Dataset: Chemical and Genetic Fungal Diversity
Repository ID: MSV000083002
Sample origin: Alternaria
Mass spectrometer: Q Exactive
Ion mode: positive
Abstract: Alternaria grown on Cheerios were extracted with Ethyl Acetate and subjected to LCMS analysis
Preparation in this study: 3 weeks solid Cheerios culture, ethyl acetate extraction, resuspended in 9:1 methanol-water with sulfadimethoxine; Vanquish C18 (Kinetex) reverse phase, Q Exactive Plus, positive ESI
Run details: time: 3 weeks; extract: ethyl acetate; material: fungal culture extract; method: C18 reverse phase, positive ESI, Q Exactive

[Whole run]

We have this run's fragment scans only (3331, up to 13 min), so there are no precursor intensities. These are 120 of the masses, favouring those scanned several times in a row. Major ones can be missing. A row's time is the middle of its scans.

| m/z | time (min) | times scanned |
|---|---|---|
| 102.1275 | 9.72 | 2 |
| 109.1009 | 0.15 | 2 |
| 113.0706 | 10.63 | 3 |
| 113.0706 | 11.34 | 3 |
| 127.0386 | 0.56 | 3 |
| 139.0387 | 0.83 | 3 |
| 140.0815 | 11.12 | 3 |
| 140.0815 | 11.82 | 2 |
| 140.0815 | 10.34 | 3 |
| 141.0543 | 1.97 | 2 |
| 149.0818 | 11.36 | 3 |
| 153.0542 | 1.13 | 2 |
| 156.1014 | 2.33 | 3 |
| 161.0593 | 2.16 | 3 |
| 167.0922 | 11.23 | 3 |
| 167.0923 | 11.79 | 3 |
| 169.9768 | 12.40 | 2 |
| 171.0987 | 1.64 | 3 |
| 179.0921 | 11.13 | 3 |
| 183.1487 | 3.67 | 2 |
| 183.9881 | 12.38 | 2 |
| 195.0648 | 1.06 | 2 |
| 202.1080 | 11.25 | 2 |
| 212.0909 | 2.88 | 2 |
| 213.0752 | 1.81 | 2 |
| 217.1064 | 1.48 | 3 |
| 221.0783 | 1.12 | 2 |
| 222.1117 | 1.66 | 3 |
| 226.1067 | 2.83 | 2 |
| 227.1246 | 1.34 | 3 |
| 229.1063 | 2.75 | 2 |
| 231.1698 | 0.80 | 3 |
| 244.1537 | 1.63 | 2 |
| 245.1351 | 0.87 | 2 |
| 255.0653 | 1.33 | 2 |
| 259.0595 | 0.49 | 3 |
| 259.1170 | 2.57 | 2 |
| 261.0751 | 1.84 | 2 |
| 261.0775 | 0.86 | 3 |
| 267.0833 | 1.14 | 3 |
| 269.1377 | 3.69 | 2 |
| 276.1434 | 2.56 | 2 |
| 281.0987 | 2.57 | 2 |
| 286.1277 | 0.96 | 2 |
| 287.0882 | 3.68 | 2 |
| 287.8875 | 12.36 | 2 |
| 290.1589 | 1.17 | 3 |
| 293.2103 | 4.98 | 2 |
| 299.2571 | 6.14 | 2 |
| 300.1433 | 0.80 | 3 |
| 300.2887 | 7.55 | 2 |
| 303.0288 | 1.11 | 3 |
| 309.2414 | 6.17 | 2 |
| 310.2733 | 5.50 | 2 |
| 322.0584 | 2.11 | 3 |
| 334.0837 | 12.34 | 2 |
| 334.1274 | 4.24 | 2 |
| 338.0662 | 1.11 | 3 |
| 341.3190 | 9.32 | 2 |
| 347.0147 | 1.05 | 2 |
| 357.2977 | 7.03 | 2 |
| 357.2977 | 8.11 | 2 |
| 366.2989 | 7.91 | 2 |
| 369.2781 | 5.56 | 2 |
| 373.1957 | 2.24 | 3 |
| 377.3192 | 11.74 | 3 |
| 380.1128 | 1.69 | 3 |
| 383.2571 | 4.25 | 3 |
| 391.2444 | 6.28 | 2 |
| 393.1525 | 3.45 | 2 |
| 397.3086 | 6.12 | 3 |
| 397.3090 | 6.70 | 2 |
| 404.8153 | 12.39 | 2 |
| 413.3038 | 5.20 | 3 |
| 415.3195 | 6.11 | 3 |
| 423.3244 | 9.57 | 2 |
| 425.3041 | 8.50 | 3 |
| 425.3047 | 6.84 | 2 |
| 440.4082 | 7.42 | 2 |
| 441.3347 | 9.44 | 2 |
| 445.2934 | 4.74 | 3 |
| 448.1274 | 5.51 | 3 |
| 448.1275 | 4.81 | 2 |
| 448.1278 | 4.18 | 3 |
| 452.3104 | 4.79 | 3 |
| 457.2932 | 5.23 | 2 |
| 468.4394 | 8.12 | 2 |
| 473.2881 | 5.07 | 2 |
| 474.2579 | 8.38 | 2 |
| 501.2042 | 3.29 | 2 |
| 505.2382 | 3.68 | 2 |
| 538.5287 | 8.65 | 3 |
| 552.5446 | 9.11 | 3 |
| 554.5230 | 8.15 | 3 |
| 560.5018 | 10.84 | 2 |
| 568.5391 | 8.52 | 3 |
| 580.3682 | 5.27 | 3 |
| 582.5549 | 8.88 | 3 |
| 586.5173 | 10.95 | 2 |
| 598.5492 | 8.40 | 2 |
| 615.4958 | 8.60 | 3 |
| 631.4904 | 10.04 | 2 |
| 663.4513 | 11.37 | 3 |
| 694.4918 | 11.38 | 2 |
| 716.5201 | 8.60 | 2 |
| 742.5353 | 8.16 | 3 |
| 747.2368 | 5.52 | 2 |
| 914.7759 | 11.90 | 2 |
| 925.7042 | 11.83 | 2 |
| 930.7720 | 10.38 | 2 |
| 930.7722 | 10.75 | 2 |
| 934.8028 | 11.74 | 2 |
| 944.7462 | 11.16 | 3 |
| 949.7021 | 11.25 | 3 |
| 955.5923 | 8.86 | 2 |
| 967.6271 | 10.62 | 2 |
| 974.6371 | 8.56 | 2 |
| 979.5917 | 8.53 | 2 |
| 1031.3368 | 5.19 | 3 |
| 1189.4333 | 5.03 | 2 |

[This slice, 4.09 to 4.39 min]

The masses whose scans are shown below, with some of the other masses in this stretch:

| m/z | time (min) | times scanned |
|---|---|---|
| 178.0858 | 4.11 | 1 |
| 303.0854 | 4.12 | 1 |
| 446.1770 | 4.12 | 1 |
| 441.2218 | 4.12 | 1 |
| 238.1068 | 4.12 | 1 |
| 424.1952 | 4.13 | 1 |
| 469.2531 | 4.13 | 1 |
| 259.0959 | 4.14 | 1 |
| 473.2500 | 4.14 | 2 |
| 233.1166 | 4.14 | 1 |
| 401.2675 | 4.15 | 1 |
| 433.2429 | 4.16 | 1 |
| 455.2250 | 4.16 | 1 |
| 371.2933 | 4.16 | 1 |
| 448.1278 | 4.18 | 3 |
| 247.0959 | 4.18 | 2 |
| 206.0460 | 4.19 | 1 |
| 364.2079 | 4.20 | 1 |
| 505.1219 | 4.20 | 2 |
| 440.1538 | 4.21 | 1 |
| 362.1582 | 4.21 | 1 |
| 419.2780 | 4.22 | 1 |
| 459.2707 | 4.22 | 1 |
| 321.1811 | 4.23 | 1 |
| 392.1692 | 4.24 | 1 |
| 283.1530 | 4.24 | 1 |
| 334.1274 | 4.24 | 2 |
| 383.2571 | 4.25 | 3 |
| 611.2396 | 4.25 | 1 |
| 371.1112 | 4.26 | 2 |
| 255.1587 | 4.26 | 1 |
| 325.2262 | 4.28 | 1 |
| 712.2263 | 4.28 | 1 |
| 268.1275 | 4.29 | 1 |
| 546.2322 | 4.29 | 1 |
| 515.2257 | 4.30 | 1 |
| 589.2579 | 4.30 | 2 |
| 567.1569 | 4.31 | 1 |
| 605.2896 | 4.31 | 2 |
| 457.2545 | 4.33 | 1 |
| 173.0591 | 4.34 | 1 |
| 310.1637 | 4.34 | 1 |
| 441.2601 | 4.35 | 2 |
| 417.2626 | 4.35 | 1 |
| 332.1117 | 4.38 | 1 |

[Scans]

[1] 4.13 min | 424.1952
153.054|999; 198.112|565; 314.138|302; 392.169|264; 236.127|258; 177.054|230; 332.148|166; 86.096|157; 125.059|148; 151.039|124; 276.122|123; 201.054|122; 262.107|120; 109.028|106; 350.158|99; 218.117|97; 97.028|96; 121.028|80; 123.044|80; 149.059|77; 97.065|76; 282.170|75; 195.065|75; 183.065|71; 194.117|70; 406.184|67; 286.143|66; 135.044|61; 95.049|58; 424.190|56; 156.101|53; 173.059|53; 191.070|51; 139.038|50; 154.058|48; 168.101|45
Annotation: The ion is C21H30NO8+.
Fragment ions: 86.096: C5H12N+ | 95.049: C6H7O+ | 97.028: C5H5O2+ | 97.065: C6H9O+ | 109.028: C6H5O2+ | 121.028: C7H5O2+ | 123.044: C7H7O2+ | 125.059: C7H9O2+ | 135.044: C8H7O2+ | 139.038: C7H7O3+ | 149.059: C9H9O2+ | 151.039: C8H7O3+ | 153.054: C8H9O3+ | 156.101: C8H14NO2+ | 168.101: C9H14NO2+ | 173.059: C11H9O2+ | 177.054: C10H9O3+ | 183.065: C9H11O4+ | 191.070: C11H11O3+ | 194.117: C11H16NO2+ | 195.065: C10H11O4+ | 198.112: C10H16NO3+ | 201.054: C12H9O3+ | 218.117: C13H16NO2+ | 236.127: C13H18NO3+ (C8H12O5 lost) | 262.107: C14H16NO4+ (C7H14O4 lost) | 276.122: C15H18NO4+ (C6H12O4 lost) | 282.170: C15H24NO4+ (C6H6O4 lost) | 286.143: C17H20NO3+ (C4H10O5 lost) | 314.138: C18H20NO4+ | 332.148: C18H22NO5+ (C3H8O3 lost) | 350.158: C18H24NO6+ (C3H6O2 lost) | 392.169: C20H26NO7+ (CH4O lost) | 406.184: C21H28NO7+ (H2O lost)

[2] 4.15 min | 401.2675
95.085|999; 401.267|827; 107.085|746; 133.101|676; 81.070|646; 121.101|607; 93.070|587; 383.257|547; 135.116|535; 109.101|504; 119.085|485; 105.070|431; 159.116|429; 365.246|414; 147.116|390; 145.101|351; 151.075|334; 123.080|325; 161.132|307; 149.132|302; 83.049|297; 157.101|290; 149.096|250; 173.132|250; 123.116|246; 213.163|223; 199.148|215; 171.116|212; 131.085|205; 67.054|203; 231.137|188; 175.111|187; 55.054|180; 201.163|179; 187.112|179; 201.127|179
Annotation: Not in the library, but it fragments like a known compound (COC(=O)C1(C)CCC2(C)CCC3(C)C(=C2C1)CC(=O)C1C2(C)CCC(O)C(C)(C)C2CCC13C) offset by -84.0939 = -C6H12. 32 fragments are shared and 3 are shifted. Likely C25H36O4, observed as [M+H]+. The scaffold is a hypothesis.
Fragment ions: 67.054: C5H7+ | 81.070: C6H9+ | 83.049: C5H7O+ | 93.070: C7H9+ | 95.085: C7H11+ | 105.070: C8H9+ | 107.085: C8H11+ | 109.101: C8H13+ | 119.085: C9H11+ | 123.080: C8H11O+ | 123.116: C9H15+ | 131.085: C10H11+ | 133.101: C10H13+ | 135.116: C10H15+ | 145.101: C11H13+ | 147.116: C11H15+ | 149.096: C10H13O+ | 149.132: C11H17+ | 151.075: C9H11O2+ | 157.101: C12H13+ | 159.116: C12H15+ | 161.132: C12H17+ | 171.116: C13H15+ | 173.132: C13H17+ | 175.111: C12H15O+ | 187.112: C13H15O+ | 199.148: C15H19+ | 213.163: C16H21+ (C9H16O4 lost) | 401.267: precursor

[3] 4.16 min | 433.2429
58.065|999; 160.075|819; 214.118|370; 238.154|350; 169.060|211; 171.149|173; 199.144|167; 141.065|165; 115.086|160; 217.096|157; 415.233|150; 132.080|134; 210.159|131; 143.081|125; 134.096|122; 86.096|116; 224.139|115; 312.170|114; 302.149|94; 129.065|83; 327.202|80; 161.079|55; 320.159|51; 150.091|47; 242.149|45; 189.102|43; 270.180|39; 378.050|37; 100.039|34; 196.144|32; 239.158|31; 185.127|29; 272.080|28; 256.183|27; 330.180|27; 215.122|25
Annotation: Tentatively CC(C)CC1NC(=O)C(C)N(C)C(=O)CNC(=O)C(C(O)c2ccccc2)N(C)C1=O or a related isomer (C22H32N4O5, [M+H]+). Class: Carboxylic acids and derivatives.
Fragment ions: 58.065: C3H8N+ | 86.096: C5H12N+ | 115.086: C5H11N2O+ | 129.065: C5H9N2O2+ | 132.080: C9H10N+ | 134.096: C9H12N+ | 141.065: C6H9N2O2+ | 143.081: C6H11N2O2+ | 150.091: C9H12NO+ | 160.075: C10H10NO+ | 169.060: C7H9N2O3+ | 171.149: C9H19N2O+ | 189.102: C11H13N2O+ | 199.144: C10H19N2O2+ | 210.159: C11H20N3O+ | 214.118: C9H16N3O3+ | 217.096: C12H13N2O2+ | 224.139: C11H18N3O2+ | 238.154: C12H20N3O2+ (C10H13NO3 lost) | 242.149: C11H20N3O3+ (C11H13NO2 lost) | 302.149: C16H20N3O3+ (C6H13NO2 lost) | 312.170: C18H22N3O2+ (C4H11NO3 lost) | 320.159: C16H22N3O4+ (C6H11NO lost) | 327.202: C15H27N4O4+ (C7H6O lost) | 415.233: C22H31N4O4+ (H2O lost)

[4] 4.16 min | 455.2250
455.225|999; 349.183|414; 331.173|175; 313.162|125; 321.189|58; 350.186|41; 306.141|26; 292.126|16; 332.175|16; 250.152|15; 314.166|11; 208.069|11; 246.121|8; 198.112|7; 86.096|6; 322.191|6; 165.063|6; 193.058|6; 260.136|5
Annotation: Appears at about the same time as scan 3, and the two masses fit one molecule, C22H32N4O5, as [M+H]+ there and [M+Na]+ here. Tentatively CC(C)CC1NC(=O)C(C)N(C)C(=O)CNC(=O)C(C(O)c2ccccc2)N(C)C1=O or a related isomer (C22H32N4O5, [M+Na]+).
Fragment ions: 306.141: C13H21N3NaO4+ (C9H11NO lost) | 313.162: C15H22N4NaO2+ (C7H10O3 lost) | 321.189: C14H26N4NaO3+ (C8H6O2 lost) | 331.173: C15H24N4NaO3+ (C7H8O2 lost) | 349.183: C15H26N4NaO4+ (C7H6O lost) | 455.225: precursor

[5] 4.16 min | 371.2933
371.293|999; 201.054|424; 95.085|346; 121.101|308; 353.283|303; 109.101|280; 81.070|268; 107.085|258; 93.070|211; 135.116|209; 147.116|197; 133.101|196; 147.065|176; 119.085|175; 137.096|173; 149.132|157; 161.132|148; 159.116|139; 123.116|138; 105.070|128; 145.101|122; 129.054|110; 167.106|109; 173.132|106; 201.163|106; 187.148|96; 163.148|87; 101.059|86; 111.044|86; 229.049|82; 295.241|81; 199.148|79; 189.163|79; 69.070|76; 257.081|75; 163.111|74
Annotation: Losses from the precursor: H2O to 353.283. Low-mass fragments fit 173.132 C13H17+, 163.148 C12H19+, 163.111 C11H15O+, 161.132 C12H17+, 159.116 C12H15+, 149.132 C11H17+, 147.116 C11H15+, 147.065 C6H11O4+, 145.101 C11H13+, 137.096 C9H13O+, 135.116 C10H15+, 133.101 C10H13+, 129.054 C6H9O3+, 123.116 C9H15+, 119.085 C9H11+, 111.044 C6H7O2+, 109.101 C8H13+, 107.085 C8H11+, 105.070 C8H9+, 101.059 C5H9O2+, 95.085 C7H11+, 93.070 C7H9+, 81.070 C6H9+, 69.070 C5H9+.

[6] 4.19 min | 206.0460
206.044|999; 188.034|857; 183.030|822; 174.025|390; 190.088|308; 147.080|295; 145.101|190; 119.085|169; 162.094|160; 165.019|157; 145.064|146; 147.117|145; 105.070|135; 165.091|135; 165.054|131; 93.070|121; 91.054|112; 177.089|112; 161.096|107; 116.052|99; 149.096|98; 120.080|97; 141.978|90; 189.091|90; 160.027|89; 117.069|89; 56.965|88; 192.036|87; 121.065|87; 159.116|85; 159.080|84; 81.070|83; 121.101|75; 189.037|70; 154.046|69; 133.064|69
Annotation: Likely calcium adduct ion: CaC7H13NO2Na+.

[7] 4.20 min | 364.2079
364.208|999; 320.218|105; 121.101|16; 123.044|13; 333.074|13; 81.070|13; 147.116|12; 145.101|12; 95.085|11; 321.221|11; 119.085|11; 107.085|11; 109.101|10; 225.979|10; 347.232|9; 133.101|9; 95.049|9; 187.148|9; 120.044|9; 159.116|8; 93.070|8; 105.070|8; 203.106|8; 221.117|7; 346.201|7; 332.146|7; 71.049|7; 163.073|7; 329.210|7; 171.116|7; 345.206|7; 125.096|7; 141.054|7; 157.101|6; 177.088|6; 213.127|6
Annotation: Ion formula probably C18H31NNaO5+. This ion alone may not settle the call.
Fragment ions: 71.049: C4H7O+ | 81.070: C6H9+ | 93.070: C7H9+ | 95.049: C6H7O+ | 95.085: C7H11+ | 105.070: C8H9+ | 107.085: C8H11+ | 109.101: C8H13+ | 119.085: C9H11+ | 120.044: C7H6NO+ | 123.044: C7H7O2+ | 125.096: C8H13O+ | 133.101: C10H13+ | 141.054: C7H9O3+ | 145.101: C11H13+ | 147.116: C11H15+ | 157.101: C12H13+ | 159.116: C12H15+ | 163.073: C8H12NaO2+ | 171.116: C13H15+ | 177.088: C9H14NaO2+ (C9H17NO3 lost) | 187.148: C14H19+ | 213.127: C15H17O+ | 221.117: C13H17O3+ | 320.218: C17H31NNaO3+ (CO2 lost) | 364.208: precursor

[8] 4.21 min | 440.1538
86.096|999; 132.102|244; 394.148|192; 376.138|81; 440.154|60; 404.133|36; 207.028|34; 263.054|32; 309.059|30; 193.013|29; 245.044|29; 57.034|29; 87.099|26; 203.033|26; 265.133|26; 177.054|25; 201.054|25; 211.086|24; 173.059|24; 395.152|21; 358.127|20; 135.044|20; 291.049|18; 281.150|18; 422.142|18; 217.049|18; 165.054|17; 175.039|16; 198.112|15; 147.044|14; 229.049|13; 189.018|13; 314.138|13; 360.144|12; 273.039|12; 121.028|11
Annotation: The ion is C20H26NO10+. Class: Carboxylic acids and derivatives.
Fragment ions: 86.096: C5H12N+ | 132.102: C6H14NO2+ | 376.138: C19H22NO7+ (CH2O2 + H2O lost) | 394.148: C19H24NO8+ (CH2O2 lost) | 440.154: precursor

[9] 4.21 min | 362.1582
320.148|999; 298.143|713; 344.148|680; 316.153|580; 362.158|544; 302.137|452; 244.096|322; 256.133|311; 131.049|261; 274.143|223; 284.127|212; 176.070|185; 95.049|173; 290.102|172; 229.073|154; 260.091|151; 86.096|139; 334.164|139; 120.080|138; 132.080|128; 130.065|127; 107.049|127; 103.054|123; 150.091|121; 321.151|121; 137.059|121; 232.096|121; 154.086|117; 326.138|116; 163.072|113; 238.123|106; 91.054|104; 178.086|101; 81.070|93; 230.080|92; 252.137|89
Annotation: Ion C19H24NO6+, likely [M+H]+ of C19H23NO6; structure open.
Fragment ions: 81.070: C6H9+ | 86.096: C5H12N+ | 91.054: C7H7+ | 95.049: C6H7O+ | 103.054: C8H7+ | 107.049: C7H7O+ | 120.080: C8H10N+ | 130.065: C9H8N+ | 131.049: C9H7O+ | 132.080: C9H10N+ | 137.059: C8H9O2+ | 150.091: C9H12NO+ | 154.086: C8H12NO2+ | 176.070: C10H10NO2+ (C9H14O4 lost) | 178.086: C10H12NO2+ (C9H12O4 lost) | 229.073: C13H11NO3+• | 230.080: C13H12NO3+ (C6H12O3 lost) | 232.096: C13H14NO3+ (C6H10O3 lost) | 238.123: C16H16NO+ (C3H8O5 lost) | 244.096: C14H14NO3+ (C5H10O3 lost) | 252.137: C17H18NO+ (C2H6O5 lost) | 256.133: C16H18NO2+ (C3H6O4 lost) | 260.091: C14H14NO4+ (C5H10O2 lost) | 274.143: C16H20NO3+ (C3H4O3 lost) | 284.127: C17H18NO3+ (C2H6O3 lost) | 290.102: C15H16NO5+ (C4H8O lost) | 298.143: C18H20NO3+ (CH2O2 + H2O lost) | 302.137: C17H20NO4+ (C2H4O2 lost) | 316.153: C18H22NO4+ (CH2O2 lost) | 320.148: C17H22NO5+ (C2H2O lost) | 326.138: C19H20NO4+ (2 H2O lost) | 334.164: C18H24NO5+ (CO lost) | 344.148: C19H22NO5+ (H2O lost) | 362.158: precursor

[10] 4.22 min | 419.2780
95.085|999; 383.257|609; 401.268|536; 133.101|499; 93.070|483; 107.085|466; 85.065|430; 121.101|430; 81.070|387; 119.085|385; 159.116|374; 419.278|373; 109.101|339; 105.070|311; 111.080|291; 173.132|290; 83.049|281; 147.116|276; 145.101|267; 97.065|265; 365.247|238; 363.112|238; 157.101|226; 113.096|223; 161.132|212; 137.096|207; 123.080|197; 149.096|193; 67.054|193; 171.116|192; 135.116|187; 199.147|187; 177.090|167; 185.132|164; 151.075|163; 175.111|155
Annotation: Ion C25H39O5+, likely [M+H]+ of C25H38O5; structure open.
Fragment ions: 67.054: C5H7+ | 81.070: C6H9+ | 83.049: C5H7O+ | 85.065: C5H9O+ | 93.070: C7H9+ | 95.085: C7H11+ | 97.065: C6H9O+ | 105.070: C8H9+ | 107.085: C8H11+ | 109.101: C8H13+ | 111.080: C7H11O+ | 113.096: C7H13O+ | 119.085: C9H11+ | 123.080: C8H11O+ | 133.101: C10H13+ | 135.116: C10H15+ | 137.096: C9H13O+ | 145.101: C11H13+ | 147.116: C11H15+ | 149.096: C10H13O+ | 151.075: C9H11O2+ | 157.101: C12H13+ | 159.116: C12H15+ | 161.132: C12H17+ | 171.116: C13H15+ | 173.132: C13H17+ | 175.111: C12H15O+ | 177.090: C11H13O2+ | 185.132: C14H17+ | 199.147: C15H19+ | 365.247: C25H33O2+ (3 H2O lost) | 383.257: C25H35O3+ (2 H2O lost) | 401.268: C25H37O4+ (H2O lost) | 419.278: precursor

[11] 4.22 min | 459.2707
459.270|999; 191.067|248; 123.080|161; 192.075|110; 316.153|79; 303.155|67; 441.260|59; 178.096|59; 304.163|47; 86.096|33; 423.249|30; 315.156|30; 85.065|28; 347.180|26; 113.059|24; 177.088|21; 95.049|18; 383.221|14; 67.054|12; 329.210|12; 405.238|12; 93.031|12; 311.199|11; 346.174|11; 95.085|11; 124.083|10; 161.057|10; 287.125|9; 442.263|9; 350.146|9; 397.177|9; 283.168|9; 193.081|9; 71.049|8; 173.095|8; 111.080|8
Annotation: Losses from the precursor: H2O to 441.260, 2 H2O to 423.249. Low-mass fragments fit 123.080 C8H11O+, 113.059 C6H9O2+, 95.049 C6H7O+, 86.096 C5H12N+, 85.065 C5H9O+, 67.054 C5H7+.

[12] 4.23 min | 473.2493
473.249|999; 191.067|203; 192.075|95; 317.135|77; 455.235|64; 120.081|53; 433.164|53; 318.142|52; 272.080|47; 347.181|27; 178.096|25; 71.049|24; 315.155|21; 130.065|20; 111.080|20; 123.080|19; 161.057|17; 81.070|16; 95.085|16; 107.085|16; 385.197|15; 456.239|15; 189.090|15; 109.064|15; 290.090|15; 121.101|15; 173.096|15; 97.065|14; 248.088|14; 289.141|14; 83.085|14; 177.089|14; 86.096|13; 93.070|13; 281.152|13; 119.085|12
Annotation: Low-mass fragments fit 130.065 C9H8N+, 123.080 C8H11O+, 120.081 C8H10N+, 119.085 C9H11+, 111.080 C7H11O+, 109.064 C7H9O+, 107.085 C8H11+, 97.065 C6H9O+, 95.085 C7H11+, 93.070 C7H9+, 86.096 C5H12N+, 83.085 C6H11+, 81.070 C6H9+, 71.049 C4H7O+. Possible markers: 120.081 (phenylalanine immonium).

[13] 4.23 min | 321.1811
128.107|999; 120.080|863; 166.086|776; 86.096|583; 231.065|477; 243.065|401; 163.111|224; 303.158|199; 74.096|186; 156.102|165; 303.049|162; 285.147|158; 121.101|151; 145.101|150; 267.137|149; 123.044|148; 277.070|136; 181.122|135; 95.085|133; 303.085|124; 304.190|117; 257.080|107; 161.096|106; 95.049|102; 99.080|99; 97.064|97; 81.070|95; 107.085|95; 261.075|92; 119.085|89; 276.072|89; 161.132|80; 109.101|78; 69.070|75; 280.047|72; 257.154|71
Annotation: Ion formula probably C17H25N2O4+. A better scan would help confirm this.
Fragment ions: 69.070: C5H9+ | 74.096: C4H12N+ | 81.070: C6H9+ | 86.096: C5H12N+ | 95.049: C6H7O+ | 95.085: C7H11+ | 97.064: C6H9O+ | 99.080: C6H11O+ | 107.085: C8H11+ | 109.101: C8H13+ | 119.085: C9H11+ | 120.080: C8H10N+ | 123.044: C7H7O2+ (C10H18N2O2 lost) | 128.107: C7H14NO+ (C10H11NO3 lost) | 145.101: C11H13+ (C6H12N2O4 lost) | 156.102: C8H14NO2+ (C9H11NO2 lost) | 161.096: C11H13O+ (C6H12N2O3 lost) | 161.132: C12H17+ (C5H8N2O4 lost) | 163.111: C11H15O+ (C6H10N2O3 lost) | 166.086: C9H12NO2+ (C8H13NO2 lost) | 181.122: C11H17O2+ (C6H8N2O2 lost)

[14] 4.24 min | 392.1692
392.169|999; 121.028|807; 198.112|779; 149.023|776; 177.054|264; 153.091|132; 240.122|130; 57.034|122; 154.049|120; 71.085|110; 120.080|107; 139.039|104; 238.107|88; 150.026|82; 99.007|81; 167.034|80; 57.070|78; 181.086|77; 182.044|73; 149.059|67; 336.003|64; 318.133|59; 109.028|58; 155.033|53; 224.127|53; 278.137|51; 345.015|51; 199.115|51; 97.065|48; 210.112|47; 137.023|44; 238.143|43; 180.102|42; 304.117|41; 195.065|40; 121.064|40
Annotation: Ion C20H26NO7+, likely [M+H]+ of C20H25NO7; structure open.
Fragment ions: 57.034: C3H5O+ | 57.070: C4H9+ | 71.085: C5H11+ | 97.065: C6H9O+ | 99.007: C4H3O3+ | 109.028: C6H5O2+ | 120.080: C8H10N+ | 121.028: C7H5O2+ | 121.064: C8H9O+ | 137.023: C7H5O3+ | 139.039: C7H7O3+ | 149.023: C8H5O3+ | 149.059: C9H9O2+ | 153.091: C9H13O2+ | 154.049: C7H8NO3+ | 155.033: C7H7O4+ | 167.034: C8H7O4+ | 177.054: C10H9O3+ | 180.102: C10H14NO2+ | 181.086: C10H13O3+ | 182.044: C8H8NO4+ | 195.065: C10H11O4+ (C10H15NO3 lost) | 198.112: C10H16NO3+ (C10H10O4 lost) | 210.112: C11H16NO3+ (C9H10O4 lost) | 224.127: C12H18NO3+ (C8H8O4 lost) | 238.107: C12H16NO4+ (C8H10O3 lost) | 238.143: C13H20NO3+ (C7H6O4 lost) | 240.122: C12H18NO4+ (C8H8O3 lost) | 278.137: C15H20NO4+ (C5H6O3 lost) | 304.117: C16H18NO5+ (C4H8O2 lost) | 318.133: C17H20NO5+ (C3H6O2 lost) | 392.169: precursor

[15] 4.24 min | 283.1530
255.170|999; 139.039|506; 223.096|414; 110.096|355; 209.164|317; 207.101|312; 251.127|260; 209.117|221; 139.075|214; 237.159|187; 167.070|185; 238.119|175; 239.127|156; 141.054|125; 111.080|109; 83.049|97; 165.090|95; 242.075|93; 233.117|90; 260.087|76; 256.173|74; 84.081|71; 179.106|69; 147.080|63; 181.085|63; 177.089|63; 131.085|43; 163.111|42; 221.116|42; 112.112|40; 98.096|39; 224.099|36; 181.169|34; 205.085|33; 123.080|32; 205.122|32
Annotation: Losses from the precursor: CH4O to 251.127. Low-mass fragments fit 141.054 C7H9O3+, 139.039 C7H7O3+, 111.080 C7H11O+, 110.096 C7H12N+, 84.081 C5H10N+, 83.049 C5H7O+.

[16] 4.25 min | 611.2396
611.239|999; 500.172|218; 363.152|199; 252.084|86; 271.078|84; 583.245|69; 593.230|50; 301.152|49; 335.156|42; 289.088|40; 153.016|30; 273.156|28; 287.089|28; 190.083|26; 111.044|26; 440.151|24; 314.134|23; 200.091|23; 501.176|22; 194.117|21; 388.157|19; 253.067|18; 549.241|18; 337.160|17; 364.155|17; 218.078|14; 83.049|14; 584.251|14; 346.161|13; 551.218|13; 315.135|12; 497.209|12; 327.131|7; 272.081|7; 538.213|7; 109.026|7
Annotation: Losses from the precursor: H2O to 593.230, CO to 583.245. Low-mass fragments fit 111.044 C6H7O2+, 83.049 C5H7O+.

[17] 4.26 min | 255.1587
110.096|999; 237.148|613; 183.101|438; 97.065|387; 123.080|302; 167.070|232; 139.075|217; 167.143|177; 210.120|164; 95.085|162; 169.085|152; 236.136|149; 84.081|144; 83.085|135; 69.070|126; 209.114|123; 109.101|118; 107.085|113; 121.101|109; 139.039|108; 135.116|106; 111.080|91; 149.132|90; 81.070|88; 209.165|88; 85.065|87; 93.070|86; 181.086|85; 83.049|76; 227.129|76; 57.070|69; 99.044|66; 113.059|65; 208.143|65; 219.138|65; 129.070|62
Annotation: Losses from the precursor: H2O to 237.148, C6H10O4 to 109.101. Low-mass fragments fit 167.143 C11H19O+, 167.070 C9H11O3+, 149.132 C11H17+, 139.075 C8H11O2+, 139.039 C7H7O3+, 135.116 C10H15+, 123.080 C8H11O+, 113.059 C6H9O2+, 111.080 C7H11O+, 110.096 C7H12N+, 109.101 C8H13+, 107.085 C8H11+, 99.044 C5H7O2+, 97.065 C6H9O+, 95.085 C7H11+, 93.070 C7H9+, 85.065 C5H9O+, 84.081 C5H10N+, 83.085 C6H11+, 83.049 C5H7O+, 81.070 C6H9+, 69.070 C5H9+, 57.070 C4H9+.

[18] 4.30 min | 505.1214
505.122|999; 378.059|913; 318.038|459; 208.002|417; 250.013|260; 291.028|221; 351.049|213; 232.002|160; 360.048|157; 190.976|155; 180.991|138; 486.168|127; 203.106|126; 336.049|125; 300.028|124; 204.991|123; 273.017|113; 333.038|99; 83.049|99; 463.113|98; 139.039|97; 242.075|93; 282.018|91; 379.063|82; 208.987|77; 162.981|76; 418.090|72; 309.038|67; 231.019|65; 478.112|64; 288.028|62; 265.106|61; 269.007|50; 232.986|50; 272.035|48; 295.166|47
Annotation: Low-mass fragments fit 139.039 C7H7O3+, 83.049 C5H7O+. Ranked ion formulas (unconfirmed): C18H25N4O11S+ 0.33.

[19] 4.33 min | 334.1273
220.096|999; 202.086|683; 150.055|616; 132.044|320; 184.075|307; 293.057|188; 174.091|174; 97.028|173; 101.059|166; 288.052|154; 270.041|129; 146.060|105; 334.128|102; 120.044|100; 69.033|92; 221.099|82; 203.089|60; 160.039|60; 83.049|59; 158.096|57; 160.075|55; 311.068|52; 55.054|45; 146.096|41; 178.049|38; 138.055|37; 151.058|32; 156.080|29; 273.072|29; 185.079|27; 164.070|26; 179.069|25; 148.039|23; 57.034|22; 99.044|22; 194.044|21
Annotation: Best formula C17H19NO6 as [M+H]+; not identified further.
Fragment ions: 55.054: C4H7+ | 69.033: C4H5O+ | 83.049: C5H7O+ | 97.028: C5H5O2+ | 101.059: C5H9O2+ | 120.044: C7H6NO+ | 132.044: C8H6NO+ | 146.060: C9H8NO+ (C8H12O5 lost) | 146.096: C10H12N+ (C7H8O6 lost) | 150.055: C8H8NO2+ (C9H12O4 lost) | 158.096: C11H12N+ (C6H8O6 lost) | 160.039: C9H6NO2+ (C8H14O4 lost) | 160.075: C10H10NO+ (C7H10O5 lost) | 174.091: C11H12NO+ (C6H8O5 lost) | 184.075: C12H10NO+ (C5H10O5 lost) | 202.086: C12H12NO2+ (C5H8O4 lost) | 220.096: C12H14NO3+ (C5H6O3 lost) | 334.128: precursor

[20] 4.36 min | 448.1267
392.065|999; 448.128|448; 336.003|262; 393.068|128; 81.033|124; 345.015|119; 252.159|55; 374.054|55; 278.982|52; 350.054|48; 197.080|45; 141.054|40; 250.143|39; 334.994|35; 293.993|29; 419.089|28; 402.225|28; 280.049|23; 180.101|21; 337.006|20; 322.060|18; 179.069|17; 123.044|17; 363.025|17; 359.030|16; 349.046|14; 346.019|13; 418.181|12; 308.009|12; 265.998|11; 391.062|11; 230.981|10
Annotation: Likely metal adduct ion.

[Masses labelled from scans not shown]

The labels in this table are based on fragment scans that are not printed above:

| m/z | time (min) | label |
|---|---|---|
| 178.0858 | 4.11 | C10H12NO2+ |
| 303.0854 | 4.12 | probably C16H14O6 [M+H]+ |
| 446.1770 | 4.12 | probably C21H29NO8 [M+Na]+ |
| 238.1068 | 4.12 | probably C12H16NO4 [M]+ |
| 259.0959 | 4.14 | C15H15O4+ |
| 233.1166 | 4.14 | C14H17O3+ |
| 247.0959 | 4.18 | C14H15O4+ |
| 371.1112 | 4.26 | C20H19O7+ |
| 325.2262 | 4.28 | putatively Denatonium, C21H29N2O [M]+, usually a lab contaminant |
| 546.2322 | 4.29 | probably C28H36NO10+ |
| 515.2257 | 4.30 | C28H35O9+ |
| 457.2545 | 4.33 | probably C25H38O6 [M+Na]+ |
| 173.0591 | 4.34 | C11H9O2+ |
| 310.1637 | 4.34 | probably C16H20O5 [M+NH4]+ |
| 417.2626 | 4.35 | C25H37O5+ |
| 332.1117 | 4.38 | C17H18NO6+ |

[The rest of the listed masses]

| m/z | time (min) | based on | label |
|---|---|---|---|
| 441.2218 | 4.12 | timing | probably [M+NH4]+ of the molecule that gives 446.1770 (C21H29NO8) |
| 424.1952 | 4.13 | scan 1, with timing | probably [M+H]+ of the molecule that gives 446.1770 (C21H29NO8) |
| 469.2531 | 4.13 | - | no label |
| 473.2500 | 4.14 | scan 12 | no label |
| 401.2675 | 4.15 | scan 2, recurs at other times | probably C25H36O4 [M+H]+ (perhaps background, or a peak's tail) |
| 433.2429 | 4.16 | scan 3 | tentatively CC(C)CC1NC(=O)C(C)N(C)C(=O)CNC(=O)C(C(O)c2ccccc2)N(C)C1=O or an isomer, C22H32N4O5 [M+H]+ |
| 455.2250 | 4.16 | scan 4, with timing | probably [M+Na]+ of the molecule that gives 433.2429 (C22H32N4O5) |
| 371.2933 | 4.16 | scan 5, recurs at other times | no label (perhaps background, or a peak's tail) |
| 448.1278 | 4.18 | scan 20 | probably a metal adduct ion |
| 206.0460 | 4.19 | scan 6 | probably a calcium adduct ion |
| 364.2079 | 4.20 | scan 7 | tentatively C18H31NNaO5+ |
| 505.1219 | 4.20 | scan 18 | no label |
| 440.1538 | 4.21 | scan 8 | C20H26NO10+ |
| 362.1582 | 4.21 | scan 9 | probably C19H23NO6 [M+H]+ |
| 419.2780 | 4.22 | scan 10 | probably C25H38O5 [M+H]+ |
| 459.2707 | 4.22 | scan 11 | no label |
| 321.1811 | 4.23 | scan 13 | tentatively C17H25N2O4+ |
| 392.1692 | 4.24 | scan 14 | probably C20H25NO7 [M+H]+ |
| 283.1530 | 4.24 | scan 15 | no label |
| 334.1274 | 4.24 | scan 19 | probably C17H19NO6 [M+H]+ |
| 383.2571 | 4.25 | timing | probably [M+H-2H2O]+ of the molecule that gives 419.2780 (C25H38O5) |
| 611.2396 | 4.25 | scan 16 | no label |
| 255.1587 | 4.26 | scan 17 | no label |
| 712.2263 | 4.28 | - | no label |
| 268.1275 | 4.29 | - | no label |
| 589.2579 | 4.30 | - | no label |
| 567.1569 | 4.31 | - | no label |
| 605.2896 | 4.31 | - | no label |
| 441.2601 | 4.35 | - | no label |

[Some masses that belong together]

- At 4.12 min, 3 masses probably come from one molecule, C21H29NO8: 446.1770 [M+Na]+, 424.1952 [M+H]+ and 441.2218 [M+NH4]+.
- At 4.16 min, 2 masses probably come from one molecule, tentatively CC(C)CC1NC(=O)C(C)N(C)C(=O)CNC(=O)C(C(O)c2ccccc2)N(C)C1=O or an isomer (C22H32N4O5): 433.2429 [M+H]+ and 455.2250 [M+Na]+.
- At 4.22 min, 2 masses probably come from one molecule, C25H38O5: 419.2780 [M+H]+ and 383.2571 [M+H-2H2O]+.